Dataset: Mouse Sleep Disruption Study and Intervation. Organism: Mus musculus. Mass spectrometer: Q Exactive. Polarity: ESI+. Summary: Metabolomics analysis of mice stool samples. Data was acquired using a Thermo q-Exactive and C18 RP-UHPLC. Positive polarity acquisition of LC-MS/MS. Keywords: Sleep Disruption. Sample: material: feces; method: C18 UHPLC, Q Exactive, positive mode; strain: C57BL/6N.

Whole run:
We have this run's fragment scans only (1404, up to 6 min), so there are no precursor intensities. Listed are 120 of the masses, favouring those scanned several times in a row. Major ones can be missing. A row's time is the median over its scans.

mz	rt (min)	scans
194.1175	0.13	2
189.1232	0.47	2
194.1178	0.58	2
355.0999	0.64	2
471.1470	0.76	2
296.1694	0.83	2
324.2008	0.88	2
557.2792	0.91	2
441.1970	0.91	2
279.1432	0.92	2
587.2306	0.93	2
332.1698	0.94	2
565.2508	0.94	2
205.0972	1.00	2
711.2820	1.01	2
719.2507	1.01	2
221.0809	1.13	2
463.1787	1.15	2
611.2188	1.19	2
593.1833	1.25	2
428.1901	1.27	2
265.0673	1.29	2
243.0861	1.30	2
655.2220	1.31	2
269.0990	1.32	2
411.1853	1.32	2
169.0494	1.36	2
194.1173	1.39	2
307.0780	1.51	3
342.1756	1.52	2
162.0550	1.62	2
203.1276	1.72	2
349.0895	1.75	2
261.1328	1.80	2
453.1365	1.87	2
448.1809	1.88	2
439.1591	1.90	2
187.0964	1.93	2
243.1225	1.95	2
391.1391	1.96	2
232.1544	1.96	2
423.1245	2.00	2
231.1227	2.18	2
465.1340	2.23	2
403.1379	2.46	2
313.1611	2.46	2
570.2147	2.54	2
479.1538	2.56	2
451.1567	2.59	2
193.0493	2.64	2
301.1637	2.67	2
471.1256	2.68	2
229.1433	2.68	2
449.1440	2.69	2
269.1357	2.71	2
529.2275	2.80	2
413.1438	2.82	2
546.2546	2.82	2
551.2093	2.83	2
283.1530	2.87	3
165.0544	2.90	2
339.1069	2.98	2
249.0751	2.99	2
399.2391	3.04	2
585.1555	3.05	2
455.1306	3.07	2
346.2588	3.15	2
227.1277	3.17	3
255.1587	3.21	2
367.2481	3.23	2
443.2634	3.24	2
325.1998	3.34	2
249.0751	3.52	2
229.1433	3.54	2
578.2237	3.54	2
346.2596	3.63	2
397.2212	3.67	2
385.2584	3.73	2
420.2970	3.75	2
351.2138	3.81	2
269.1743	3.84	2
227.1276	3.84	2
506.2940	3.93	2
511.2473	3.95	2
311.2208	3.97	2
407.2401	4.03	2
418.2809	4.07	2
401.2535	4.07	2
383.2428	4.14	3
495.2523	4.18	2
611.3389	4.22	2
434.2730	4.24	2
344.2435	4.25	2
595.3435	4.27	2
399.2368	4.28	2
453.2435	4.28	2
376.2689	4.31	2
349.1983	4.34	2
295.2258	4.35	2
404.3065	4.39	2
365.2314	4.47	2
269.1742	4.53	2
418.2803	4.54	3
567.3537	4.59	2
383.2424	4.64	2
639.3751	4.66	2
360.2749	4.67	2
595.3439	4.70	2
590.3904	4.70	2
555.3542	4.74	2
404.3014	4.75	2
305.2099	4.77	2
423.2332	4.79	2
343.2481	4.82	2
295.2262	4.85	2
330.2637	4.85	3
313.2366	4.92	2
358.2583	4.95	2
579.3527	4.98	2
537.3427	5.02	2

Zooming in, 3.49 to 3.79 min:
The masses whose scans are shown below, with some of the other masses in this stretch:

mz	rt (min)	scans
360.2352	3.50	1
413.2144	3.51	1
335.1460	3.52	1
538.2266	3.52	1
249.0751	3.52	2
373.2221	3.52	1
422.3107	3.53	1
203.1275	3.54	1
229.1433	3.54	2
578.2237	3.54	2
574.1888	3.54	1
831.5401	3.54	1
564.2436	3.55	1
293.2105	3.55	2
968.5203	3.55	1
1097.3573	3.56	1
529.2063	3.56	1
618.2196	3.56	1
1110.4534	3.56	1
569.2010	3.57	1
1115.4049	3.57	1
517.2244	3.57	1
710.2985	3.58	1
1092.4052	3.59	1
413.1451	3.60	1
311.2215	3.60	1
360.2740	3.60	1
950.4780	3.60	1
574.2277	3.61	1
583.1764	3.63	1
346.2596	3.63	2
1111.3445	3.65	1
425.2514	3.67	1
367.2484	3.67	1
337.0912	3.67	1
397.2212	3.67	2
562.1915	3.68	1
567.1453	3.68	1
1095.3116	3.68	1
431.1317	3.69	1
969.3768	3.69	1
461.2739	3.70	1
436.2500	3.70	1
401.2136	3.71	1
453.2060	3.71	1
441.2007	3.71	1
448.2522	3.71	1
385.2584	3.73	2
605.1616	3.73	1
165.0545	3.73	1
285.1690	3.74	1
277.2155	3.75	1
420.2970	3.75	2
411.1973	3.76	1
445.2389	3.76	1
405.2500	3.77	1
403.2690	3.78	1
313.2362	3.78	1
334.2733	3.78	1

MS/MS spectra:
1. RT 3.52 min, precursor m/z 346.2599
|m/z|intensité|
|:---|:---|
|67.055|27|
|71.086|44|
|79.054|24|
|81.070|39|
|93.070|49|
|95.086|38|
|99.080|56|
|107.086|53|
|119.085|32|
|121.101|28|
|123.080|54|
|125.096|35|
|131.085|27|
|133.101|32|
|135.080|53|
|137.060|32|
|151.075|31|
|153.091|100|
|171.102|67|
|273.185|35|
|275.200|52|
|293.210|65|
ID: Ion C18H36NO5+, likely [M+NH4]+ of C18H32O5; structure open. Estimated probability 0.95.
Peak formulas, by exact mass:
67.055 C5H7+
71.086 C5H11+
79.054 C6H7+
81.070 C6H9+
93.070 C7H9+
95.086 C7H11+
99.080 C6H11O+
107.086 C8H11+
119.085 C9H11+
121.101 C9H13+
123.080 C8H11O+
125.096 C8H13O+
131.085 C10H11+
133.101 C10H13+
135.080 C9H11O+
137.060 C8H9O2+
151.075 C9H11O2+
153.091 C9H13O2+
171.102 C9H15O3+ (loss of C9H21NO2)
275.200 C18H27O2+
293.210 C18H29O3+ (loss of 2 H2O + NH3)

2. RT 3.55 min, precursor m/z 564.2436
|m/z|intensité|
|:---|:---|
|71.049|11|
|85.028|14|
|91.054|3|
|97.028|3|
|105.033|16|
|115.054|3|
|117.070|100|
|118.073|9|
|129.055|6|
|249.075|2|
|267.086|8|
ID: [M+NH4]+ of C28H34O11; a weak lead is CC1OC(OCC2OC(OCC=Cc3ccccc3)C(O)C(O)C2OC(=O)c2ccccc2)C(O)C(O)C1O or something close to it. Estimated probability 0.52. Class: Fatty Acyls.
Structure candidates for C28H34O11 [M+NH4]+, most likely first:
CC1OC(OCC2OC(OCC=Cc3ccccc3)C(O)C(O)C2OC(=O)c2ccccc2)C(O)C(O)C1O 0.24
not listed 0.76
Peak formulas, by exact mass:
71.049 C4H7O+
85.028 C4H5O2+
105.033 C7H5O+
117.070 C9H9+
129.055 C6H9O3+
267.086 C13H15O6+

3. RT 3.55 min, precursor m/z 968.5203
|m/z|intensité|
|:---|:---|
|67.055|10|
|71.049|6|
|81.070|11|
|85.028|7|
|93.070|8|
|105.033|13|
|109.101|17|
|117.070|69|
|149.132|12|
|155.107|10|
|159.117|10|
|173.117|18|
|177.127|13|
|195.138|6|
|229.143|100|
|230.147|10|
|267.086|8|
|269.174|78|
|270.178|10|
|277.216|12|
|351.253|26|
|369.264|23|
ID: Small ions: 159.117 C12H15+, 149.132 C11H17+, 117.070 C9H9+, 109.101 C8H13+, 93.070 C7H9+, 85.028 C4H5O2+, 81.070 C6H9+, 71.049 C4H7O+, 67.055 C5H7+. Formula: undetermined. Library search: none.

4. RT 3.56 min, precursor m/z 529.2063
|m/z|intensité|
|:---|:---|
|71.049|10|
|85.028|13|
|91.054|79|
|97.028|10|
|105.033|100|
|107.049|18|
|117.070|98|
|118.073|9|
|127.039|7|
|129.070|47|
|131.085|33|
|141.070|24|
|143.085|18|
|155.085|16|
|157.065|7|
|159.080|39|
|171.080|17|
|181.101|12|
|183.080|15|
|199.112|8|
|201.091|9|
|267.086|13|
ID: Tentative composition C28H33O10+. Estimated probability 0.54.
Peak formulas, by exact mass:
71.049 C4H7O+
85.028 C4H5O2+
91.054 C7H7+
97.028 C5H5O2+
105.033 C7H5O+
107.049 C7H7O+
117.070 C9H9+
127.039 C6H7O3+
129.070 C10H9+
131.085 C10H11+
141.070 C11H9+
143.085 C11H11+
155.085 C12H11+
157.065 C11H9O+
159.080 C11H11O+
171.080 C12H11O+
181.101 C14H13+
183.080 C13H11O+
199.112 C14H15O+
201.091 C13H13O2+
267.086 C13H15O6+

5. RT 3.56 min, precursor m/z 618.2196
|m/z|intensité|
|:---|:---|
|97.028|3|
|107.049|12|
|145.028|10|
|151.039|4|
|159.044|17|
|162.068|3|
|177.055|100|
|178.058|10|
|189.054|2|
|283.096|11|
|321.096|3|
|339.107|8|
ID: Ion C30H36NO13+, likely [M+NH4]+ of C30H32O13; structure open. Estimated probability 0.96.
Peak formulas, by exact mass:
107.049 C7H7O+
145.028 C9H5O2+
159.044 C10H7O2+
177.055 C10H9O3+
283.096 C17H15O4+
339.107 C16H19O8+

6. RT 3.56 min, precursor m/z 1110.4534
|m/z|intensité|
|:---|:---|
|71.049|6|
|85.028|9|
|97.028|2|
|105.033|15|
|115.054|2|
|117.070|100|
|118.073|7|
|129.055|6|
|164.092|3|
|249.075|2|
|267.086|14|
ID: Appears at about the same time as scan 2, and together they fit one molecule, C28H34O11, as [M+NH4]+ there and [2M+NH4]+ here. [2M+NH4]+ of C28H34O11; a weak lead is CC1OC(OCC2OC(OCC=Cc3ccccc3)C(O)C(O)C2OC(=O)c2ccccc2)C(O)C(O)C1O or something close to it. This ion alone may not settle the call. Estimated probability 0.52.
Peak formulas, by exact mass:
71.049 C4H7O+
85.028 C4H5O2+
105.033 C7H5O+
117.070 C9H9+
129.055 C6H9O3+
267.086 C13H15O6+

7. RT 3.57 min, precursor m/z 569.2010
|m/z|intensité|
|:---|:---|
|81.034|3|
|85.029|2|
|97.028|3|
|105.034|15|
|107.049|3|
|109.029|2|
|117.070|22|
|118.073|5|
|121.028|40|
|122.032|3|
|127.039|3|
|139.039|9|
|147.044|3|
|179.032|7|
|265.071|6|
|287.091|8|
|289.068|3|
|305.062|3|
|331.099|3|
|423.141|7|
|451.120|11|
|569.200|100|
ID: Comes out with scan 2, and the two masses fit one molecule, C28H34O11, as [M+NH4]+ there and [M+Na]+ here. [M+Na]+ of C28H34O11; a weak lead is CC1OC(OCC2OC(OCC=Cc3ccccc3)C(O)C(O)C2OC(=O)c2ccccc2)C(O)C(O)C1O or something close to it. Estimated probability 0.51. Class: Fatty Acyls. This ion alone may not settle the call.
Peak formulas, by exact mass:
81.034 C5H5O+
85.029 C4H5O2+
97.028 C5H5O2+
105.034 C7H5O+
107.049 C7H7O+
109.029 C6H5O2+
117.070 C9H9+
121.028 C7H5O2+
127.039 C6H7O3+
139.039 C7H7O3+
147.044 C9H7O2+
179.032 C7H8NaO4+
265.071 C13H13O6+
287.091 C16H15O5+
289.068 C13H14NaO6+
305.062 C13H14NaO7+
331.099 C12H20NaO9+
423.141 C22H24NaO7+ (loss of C6H10O4)
451.120 C19H24NaO11+ (loss of C9H10)
569.200 precursor

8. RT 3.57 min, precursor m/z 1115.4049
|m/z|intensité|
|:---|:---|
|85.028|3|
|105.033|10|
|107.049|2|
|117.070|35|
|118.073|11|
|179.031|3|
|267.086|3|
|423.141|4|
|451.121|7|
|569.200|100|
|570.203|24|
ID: Comes out with scan 2, and together they fit one molecule, C28H34O11, as [M+NH4]+ there and [2M+Na]+ here. The ion is then C56H68NaO22+.

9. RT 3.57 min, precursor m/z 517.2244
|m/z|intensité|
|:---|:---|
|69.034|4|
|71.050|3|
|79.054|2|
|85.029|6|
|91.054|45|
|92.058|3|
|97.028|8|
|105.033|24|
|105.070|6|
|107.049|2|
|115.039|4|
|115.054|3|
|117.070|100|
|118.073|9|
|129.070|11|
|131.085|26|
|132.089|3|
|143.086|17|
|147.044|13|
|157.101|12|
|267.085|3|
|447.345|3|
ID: Tentative composition C31H34ClN2O3+. Estimated probability 0.57.
Peak formulas, by exact mass:
85.029 C4H5O2+
91.054 C7H7+
97.028 C5H5O2+
105.033 C7H5O+
105.070 C8H9+
115.039 C5H7O3+
117.070 C9H9+
129.070 C10H9+
131.085 C10H11+
143.086 C11H11+
147.044 C9H7O2+
157.101 C12H13+

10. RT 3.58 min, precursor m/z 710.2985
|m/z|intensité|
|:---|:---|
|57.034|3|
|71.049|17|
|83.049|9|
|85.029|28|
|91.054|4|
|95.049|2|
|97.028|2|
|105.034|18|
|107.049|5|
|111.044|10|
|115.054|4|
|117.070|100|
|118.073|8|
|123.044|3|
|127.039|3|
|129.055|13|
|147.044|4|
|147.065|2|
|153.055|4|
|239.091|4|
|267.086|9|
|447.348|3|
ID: Small ions: 117.070 C9H9+, 85.029 C4H5O2+, 83.049 C5H7O+, 71.049 C4H7O+. Formula: undetermined. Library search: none.

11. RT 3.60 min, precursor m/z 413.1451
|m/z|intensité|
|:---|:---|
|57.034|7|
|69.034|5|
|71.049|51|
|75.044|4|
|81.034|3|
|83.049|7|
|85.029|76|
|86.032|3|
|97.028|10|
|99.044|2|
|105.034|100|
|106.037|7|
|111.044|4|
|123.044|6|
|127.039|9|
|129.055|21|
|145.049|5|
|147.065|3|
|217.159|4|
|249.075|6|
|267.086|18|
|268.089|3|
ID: Ion formula C19H25O10+; adduct and structure open. Estimated probability 0.96.
Peak formulas, by exact mass:
57.034 C3H5O+
69.034 C4H5O+
71.049 C4H7O+
75.044 C3H7O2+
83.049 C5H7O+
85.029 C4H5O2+
97.028 C5H5O2+
105.034 C7H5O+
111.044 C6H7O2+
123.044 C7H7O2+
127.039 C6H7O3+
129.055 C6H9O3+
145.049 C6H9O4+
249.075 C13H13O5+ (loss of C6H12O5)
267.086 C13H15O6+ (loss of C6H10O4)

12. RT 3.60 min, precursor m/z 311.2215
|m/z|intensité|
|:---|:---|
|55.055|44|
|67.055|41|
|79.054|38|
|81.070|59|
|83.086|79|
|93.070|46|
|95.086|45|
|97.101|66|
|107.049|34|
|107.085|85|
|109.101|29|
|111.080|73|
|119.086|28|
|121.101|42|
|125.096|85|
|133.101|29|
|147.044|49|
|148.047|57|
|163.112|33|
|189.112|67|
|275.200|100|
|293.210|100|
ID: Appears at about the same time as scan 1, and the two masses fit one molecule, C18H32O5, as [M+NH4]+ there and [M+H-H2O]+ here. That would make the ion C18H31O4+.
Peak formulas, by exact mass:
55.055 C4H7+
67.055 C5H7+
79.054 C6H7+
81.070 C6H9+
83.086 C6H11+
93.070 C7H9+
95.086 C7H11+
97.101 C7H13+
107.049 C7H7O+
107.085 C8H11+
109.101 C8H13+
111.080 C7H11O+
119.086 C9H11+ (loss of C9H20O4)
121.101 C9H13+ (loss of C9H18O4)
125.096 C8H13O+ (loss of C10H18O3)
133.101 C10H13+ (loss of C8H18O4)
147.044 C9H7O2+
163.112 C11H15O+ (loss of C7H16O3)
189.112 C9H17O4+ (loss of C9H14)
275.200 C18H27O2+ (loss of 2 H2O)
293.210 C18H29O3+ (loss of H2O)

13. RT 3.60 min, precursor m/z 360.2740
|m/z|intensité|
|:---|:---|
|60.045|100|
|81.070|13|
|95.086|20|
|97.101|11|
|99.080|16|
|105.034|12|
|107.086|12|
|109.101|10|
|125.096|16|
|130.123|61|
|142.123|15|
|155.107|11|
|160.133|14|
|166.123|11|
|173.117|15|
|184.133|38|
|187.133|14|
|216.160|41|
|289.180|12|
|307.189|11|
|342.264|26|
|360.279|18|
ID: Ion C19H38NO5+, likely [M+H]+ of C19H37NO5; structure open. Estimated probability 0.85.
Peak formulas, by exact mass:
60.045 C2H6NO+
81.070 C6H9+
95.086 C7H11+
97.101 C7H13+
99.080 C6H11O+
105.034 C7H5O+
107.086 C8H11+
109.101 C8H13+
125.096 C8H13O+
130.123 C7H16NO+
142.123 C8H16NO+
155.107 C9H15O2+
160.133 C8H18NO2+
166.123 C10H16NO+
173.117 C9H17O3+ (loss of C10H21NO2)
184.133 C10H18NO2+ (loss of C9H20O3)
187.133 C10H19O3+ (loss of C9H19NO2)
216.160 C11H22NO3+ (loss of C8H16O2)
342.264 C19H36NO4+ (loss of H2O)
360.279 precursor

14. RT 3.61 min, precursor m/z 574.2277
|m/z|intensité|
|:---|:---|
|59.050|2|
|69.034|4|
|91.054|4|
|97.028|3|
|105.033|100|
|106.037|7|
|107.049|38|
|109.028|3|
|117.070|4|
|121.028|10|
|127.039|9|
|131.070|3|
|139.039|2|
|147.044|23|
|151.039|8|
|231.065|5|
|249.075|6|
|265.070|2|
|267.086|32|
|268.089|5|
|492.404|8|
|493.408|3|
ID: Ion C29H36NO11+, likely [M+NH4]+ of C29H32O11; structure open. Estimated probability 0.84.
Peak formulas, by exact mass:
69.034 C4H5O+
105.033 C7H5O+
107.049 C7H7O+
121.028 C7H5O2+
127.039 C6H7O3+
147.044 C9H7O2+
151.039 C8H7O3+
231.065 C13H11O4+
249.075 C13H13O5+
267.086 C13H15O6+

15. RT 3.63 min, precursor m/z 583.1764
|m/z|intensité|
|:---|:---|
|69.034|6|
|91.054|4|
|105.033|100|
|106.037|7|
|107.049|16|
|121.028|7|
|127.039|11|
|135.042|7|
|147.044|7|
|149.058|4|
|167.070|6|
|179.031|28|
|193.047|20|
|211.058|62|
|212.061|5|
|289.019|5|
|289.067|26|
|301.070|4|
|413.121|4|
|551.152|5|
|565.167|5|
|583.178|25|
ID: Ion C28H32NaO12+, likely [M+Na]+ of C28H32O12; structure open. Estimated probability 0.94.
Peak formulas, by exact mass:
69.034 C4H5O+
105.033 C7H5O+
107.049 C7H7O+
121.028 C7H5O2+
127.039 C6H7O3+
135.042 C6H8NaO2+
147.044 C9H7O2+
167.070 C9H11O3+
179.031 C7H8NaO4+
193.047 C8H10NaO4+
211.058 C8H12NaO5+
289.019 C10H9O10+
289.067 C13H14NaO6+
301.070 C16H13O6+
551.152 C27H28NaO11+ (loss of CH4O)
565.167 C28H30NaO11+ (loss of H2O)
583.178 precursor

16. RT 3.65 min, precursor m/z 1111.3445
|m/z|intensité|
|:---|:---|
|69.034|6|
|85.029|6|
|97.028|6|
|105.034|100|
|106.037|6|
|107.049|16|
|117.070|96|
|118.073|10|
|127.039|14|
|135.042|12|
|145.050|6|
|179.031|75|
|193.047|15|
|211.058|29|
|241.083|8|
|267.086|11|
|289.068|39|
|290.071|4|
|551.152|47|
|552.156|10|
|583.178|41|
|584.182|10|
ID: Small ions: 117.070 C9H9+, 85.029 C4H5O2+, 69.034 C4H5O+. Formula: undetermined. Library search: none.

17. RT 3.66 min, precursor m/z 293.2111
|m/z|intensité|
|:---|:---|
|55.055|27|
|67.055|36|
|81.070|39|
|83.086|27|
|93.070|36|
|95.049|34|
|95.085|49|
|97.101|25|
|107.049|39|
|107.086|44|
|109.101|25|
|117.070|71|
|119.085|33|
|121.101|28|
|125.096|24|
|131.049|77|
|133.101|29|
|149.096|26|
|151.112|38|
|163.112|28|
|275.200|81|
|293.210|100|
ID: Ion formula C18H29O3+; adduct and structure open. Estimated probability 0.99.
Peak formulas, by exact mass:
55.055 C4H7+
67.055 C5H7+
81.070 C6H9+
83.086 C6H11+
93.070 C7H9+
95.049 C6H7O+ (loss of C12H22O2)
95.085 C7H11+ (loss of C11H18O3)
97.101 C7H13+ (loss of C11H16O3)
107.049 C7H7O+ (loss of C11H22O2)
107.086 C8H11+ (loss of C10H18O3)
109.101 C8H13+ (loss of C10H16O3)
117.070 C9H9+ (loss of C9H20O3)
119.085 C9H11+ (loss of C9H18O3)
121.101 C9H13+ (loss of C9H16O3)
125.096 C8H13O+ (loss of C10H16O2)
131.049 C9H7O+
133.101 C10H13+ (loss of C8H16O3)
149.096 C10H13O+ (loss of C8H16O2)
151.112 C10H15O+ (loss of C8H14O2)
163.112 C11H15O+ (loss of C7H14O2)
275.200 C18H27O2+ (loss of H2O)
293.210 precursor

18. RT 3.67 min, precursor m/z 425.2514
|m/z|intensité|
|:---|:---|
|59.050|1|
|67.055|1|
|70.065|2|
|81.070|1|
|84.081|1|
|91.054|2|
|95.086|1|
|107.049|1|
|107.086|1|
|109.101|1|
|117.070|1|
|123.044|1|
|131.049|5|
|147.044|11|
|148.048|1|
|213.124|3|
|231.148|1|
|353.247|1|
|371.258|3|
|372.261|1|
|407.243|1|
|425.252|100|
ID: Small ions: 117.070 C9H9+, 109.101 C8H13+, 107.086 C8H11+, 107.049 C7H7O+, 95.086 C7H11+, 91.054 C7H7+, 84.081 C5H10N+, 81.070 C6H9+, 70.065 C4H8N+, 67.055 C5H7+, 59.050 C3H7O+. Possible markers: 91.054 (benzyl or tropylium), 70.065 (proline immonium). Formula: undetermined. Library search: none.

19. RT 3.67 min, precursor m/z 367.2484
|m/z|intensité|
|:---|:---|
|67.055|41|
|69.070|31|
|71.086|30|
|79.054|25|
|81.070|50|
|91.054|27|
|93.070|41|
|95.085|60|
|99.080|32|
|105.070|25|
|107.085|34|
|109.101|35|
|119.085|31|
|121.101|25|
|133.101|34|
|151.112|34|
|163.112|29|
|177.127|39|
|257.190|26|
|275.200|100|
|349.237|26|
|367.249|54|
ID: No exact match. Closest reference: FA 18:2;O3 ([M+H-H2O]+ 311.2217), shifted by +56.0262 (+C3H4O). That gives C21H35O5+. Treat the relationship as a lead only.
Peak formulas, by exact mass:
67.055 C5H7+
69.070 C5H9+
79.054 C6H7+
81.070 C6H9+
91.054 C7H7+
93.070 C7H9+
95.085 C7H11+
105.070 C8H9+
107.085 C8H11+
109.101 C8H13+
119.085 C9H11+
121.101 C9H13+
133.101 C10H13+
151.112 C10H15O+
163.112 C11H15O+
177.127 C12H17O+ (loss of C9H18O4)
257.190 C18H25O+
275.200 C18H27O2+ (loss of C3H8O3)
349.237 C21H33O4+ (loss of H2O)
367.249 precursor

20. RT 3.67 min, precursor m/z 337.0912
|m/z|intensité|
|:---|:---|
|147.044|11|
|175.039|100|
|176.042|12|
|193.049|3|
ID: Tentative composition C16H17O8+. Estimated probability 0.51.
Peak formulas, by exact mass:
147.044 C9H7O2+ (loss of C7H10O6)
175.039 C10H7O3+ (loss of C6H10O5)

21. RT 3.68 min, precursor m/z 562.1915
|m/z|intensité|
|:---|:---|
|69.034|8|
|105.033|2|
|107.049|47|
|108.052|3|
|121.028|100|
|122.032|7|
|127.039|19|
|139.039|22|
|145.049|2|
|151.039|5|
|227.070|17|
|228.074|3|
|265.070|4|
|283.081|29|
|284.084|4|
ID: Ion C27H32NO12+, likely [M+NH4]+ of C27H28O12; structure open. Estimated probability 0.93.
Peak formulas, by exact mass:
69.034 C4H5O+
107.049 C7H7O+
121.028 C7H5O2+
127.039 C6H7O3+
139.039 C7H7O3+
151.039 C8H7O3+
227.070 C14H11O3+
283.081 C13H15O7+

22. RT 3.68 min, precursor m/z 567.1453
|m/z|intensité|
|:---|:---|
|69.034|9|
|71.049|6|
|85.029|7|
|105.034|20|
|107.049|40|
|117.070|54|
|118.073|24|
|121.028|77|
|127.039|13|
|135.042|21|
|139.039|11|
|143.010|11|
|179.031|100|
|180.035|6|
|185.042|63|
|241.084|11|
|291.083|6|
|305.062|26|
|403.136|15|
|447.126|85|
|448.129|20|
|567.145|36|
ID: Elutes with scan 21, and the two masses fit one molecule, C27H28O12, as [M+NH4]+ there and [M+Na]+ here. The ion is then C27H28NaO12+.
Peak formulas, by exact mass:
69.034 C4H5O+
71.049 C4H7O+
85.029 C4H5O2+
105.034 C7H5O+
107.049 C7H7O+
117.070 C9H9+
121.028 C7H5O2+
127.039 C6H7O3+
135.042 C6H8NaO2+
139.039 C7H7O3+
143.010 C7H4NaO2+
179.031 C7H8NaO4+
185.042 C6H10NaO5+
241.084 C13H14NaO3+
291.083 C13H16NaO6+
305.062 C13H14NaO7+
403.136 C19H24NaO8+ (loss of C8H4O4)
567.145 precursor

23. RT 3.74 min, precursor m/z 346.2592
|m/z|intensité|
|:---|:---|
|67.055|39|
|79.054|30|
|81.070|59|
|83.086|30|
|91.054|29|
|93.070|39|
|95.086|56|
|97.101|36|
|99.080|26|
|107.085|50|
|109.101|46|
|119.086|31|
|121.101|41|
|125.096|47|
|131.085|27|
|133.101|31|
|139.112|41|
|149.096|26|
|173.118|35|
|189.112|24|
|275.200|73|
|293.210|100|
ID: Ion C18H36NO5+, likely [M+NH4]+ of C18H32O5; structure open. Estimated probability 0.97.
Peak formulas, by exact mass:
67.055 C5H7+
79.054 C6H7+
81.070 C6H9+
83.086 C6H11+
91.054 C7H7+
93.070 C7H9+
95.086 C7H11+
97.101 C7H13+
99.080 C6H11O+
107.085 C8H11+
109.101 C8H13+
119.086 C9H11+
121.101 C9H13+
125.096 C8H13O+
131.085 C10H11+
133.101 C10H13+
139.112 C9H15O+
149.096 C10H13O+
173.118 C9H17O3+ (loss of C9H19NO2)
189.112 C9H17O4+ (loss of C9H19NO)
275.200 C18H27O2+
293.210 C18H29O3+ (loss of 2 H2O + NH3)

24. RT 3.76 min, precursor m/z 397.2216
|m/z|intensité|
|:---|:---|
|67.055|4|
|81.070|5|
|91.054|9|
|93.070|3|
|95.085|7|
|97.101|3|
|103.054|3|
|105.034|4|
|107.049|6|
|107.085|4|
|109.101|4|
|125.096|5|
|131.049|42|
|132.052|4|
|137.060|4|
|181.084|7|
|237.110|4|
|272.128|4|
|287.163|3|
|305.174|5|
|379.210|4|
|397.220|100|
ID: Tentative composition C21H33O7+. Estimated probability 0.61.
Peak formulas, by exact mass:
67.055 C5H7+
81.070 C6H9+
91.054 C7H7+
93.070 C7H9+
95.085 C7H11+
97.101 C7H13+
103.054 C8H7+
105.034 C7H5O+
107.049 C7H7O+
107.085 C8H11+
109.101 C8H13+
125.096 C8H13O+
131.049 C9H7O+
137.060 C8H9O2+
287.163 C18H23O3+
305.174 C18H25O4+ (loss of C3H8O3)
379.210 C21H31O6+ (loss of H2O)
397.220 precursor

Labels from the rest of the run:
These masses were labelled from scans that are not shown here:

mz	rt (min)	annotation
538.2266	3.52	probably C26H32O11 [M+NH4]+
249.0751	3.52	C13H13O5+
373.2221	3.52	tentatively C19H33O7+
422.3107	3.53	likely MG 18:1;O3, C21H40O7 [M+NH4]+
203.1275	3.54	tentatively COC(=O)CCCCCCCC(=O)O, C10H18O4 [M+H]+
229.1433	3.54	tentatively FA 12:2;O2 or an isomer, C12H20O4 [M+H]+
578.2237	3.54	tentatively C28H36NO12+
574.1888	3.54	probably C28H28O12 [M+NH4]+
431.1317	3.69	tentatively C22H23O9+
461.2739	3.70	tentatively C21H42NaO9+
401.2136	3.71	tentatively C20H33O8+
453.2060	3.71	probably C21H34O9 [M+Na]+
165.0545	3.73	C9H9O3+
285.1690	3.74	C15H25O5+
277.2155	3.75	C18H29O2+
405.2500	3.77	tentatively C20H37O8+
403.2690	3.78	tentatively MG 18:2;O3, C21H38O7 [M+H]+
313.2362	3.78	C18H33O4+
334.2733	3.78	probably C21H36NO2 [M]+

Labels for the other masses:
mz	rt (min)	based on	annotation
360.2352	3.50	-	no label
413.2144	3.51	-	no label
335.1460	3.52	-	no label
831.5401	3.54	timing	probably [2M+Na]+ of the molecule that gives 422.3107 (likely MG 18:1;O3)
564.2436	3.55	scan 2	tentatively CC1OC(OCC2OC(OCC=Cc3ccccc3)C(O)C(O)C2OC(=O)c2ccccc2)C(O)C(O)C1O or an isomer, C28H34O11 [M+NH4]+
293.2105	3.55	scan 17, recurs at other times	C18H29O3+ (perhaps background, or a peak's tail)
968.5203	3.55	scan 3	no label
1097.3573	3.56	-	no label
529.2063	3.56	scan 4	tentatively C28H33O10+
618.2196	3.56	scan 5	probably C30H32O13 [M+NH4]+
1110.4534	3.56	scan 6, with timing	probably [2M+NH4]+ of the molecule that gives 564.2436 (C28H34O11)
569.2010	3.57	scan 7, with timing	probably [M+Na]+ of the molecule that gives 564.2436 (C28H34O11)
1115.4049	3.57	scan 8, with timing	probably [2M+Na]+ of the molecule that gives 564.2436 (C28H34O11)
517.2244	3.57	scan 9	tentatively C31H34ClN2O3+
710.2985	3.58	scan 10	no label
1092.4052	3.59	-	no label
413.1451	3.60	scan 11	C19H25O10+
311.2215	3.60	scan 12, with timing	probably [M+H-H2O]+ of the molecule that gives 346.2596 (C18H32O5)
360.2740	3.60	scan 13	probably C19H37NO5 [M+H]+
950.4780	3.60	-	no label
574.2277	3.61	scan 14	probably C29H32O11 [M+NH4]+
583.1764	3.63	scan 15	probably C28H32O12 [M+Na]+
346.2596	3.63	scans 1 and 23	probably C18H32O5 [M+NH4]+
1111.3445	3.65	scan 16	no label
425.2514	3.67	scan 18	no label
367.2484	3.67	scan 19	C21H35O5+
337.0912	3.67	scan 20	tentatively C16H17O8+
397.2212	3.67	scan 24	tentatively C21H33O7+
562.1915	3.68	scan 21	probably C27H28O12 [M+NH4]+
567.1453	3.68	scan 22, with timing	probably [M+Na]+ of the molecule that gives 562.1915 (C27H28O12)
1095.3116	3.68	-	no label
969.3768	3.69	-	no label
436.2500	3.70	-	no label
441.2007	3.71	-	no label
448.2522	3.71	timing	probably [M+NH4]+ of the molecule that gives 453.2060 (C21H34O9)
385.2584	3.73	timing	probably [M+H-H2O]+ of the molecule that gives 403.2690 (tentatively MG 18:2;O3)
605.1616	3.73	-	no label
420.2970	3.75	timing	probably [M+NH4]+ of the molecule that gives 403.2690 (tentatively MG 18:2;O3)
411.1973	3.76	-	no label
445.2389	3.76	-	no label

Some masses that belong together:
- At 3.53 min, 2 masses probably come from one molecule, likely MG 18:1;O3 (C21H40O7): 422.3107 [M+NH4]+ and 831.5401 [2M+Na]+.
- At 3.55 min, 4 masses probably come from one molecule, tentatively CC1OC(OCC2OC(OCC=Cc3ccccc3)C(O)C(O)C2OC(=O)c2ccccc2)C(O)C(O)C1O or an isomer (C28H34O11): 564.2436 [M+NH4]+, 569.2010 [M+Na]+, 1115.4049 [2M+Na]+ and 1110.4534 [2M+NH4]+.
- At 3.63 min, 2 masses probably come from one molecule, C18H32O5: 346.2596 [M+NH4]+ and 311.2215 [M+H-H2O]+.
- At 3.68 min, 2 masses probably come from one molecule, C27H28O12: 562.1915 [M+NH4]+ and 567.1453 [M+Na]+.
- At 3.71 min, 2 masses probably come from one molecule, C21H34O9: 453.2060 [M+Na]+ and 448.2522 [M+NH4]+.
- At 3.78 min, 3 masses probably come from one molecule, tentatively MG 18:2;O3 (C21H38O7): 403.2690 [M+H]+, 420.2970 [M+NH4]+ and 385.2584 [M+H-H2O]+.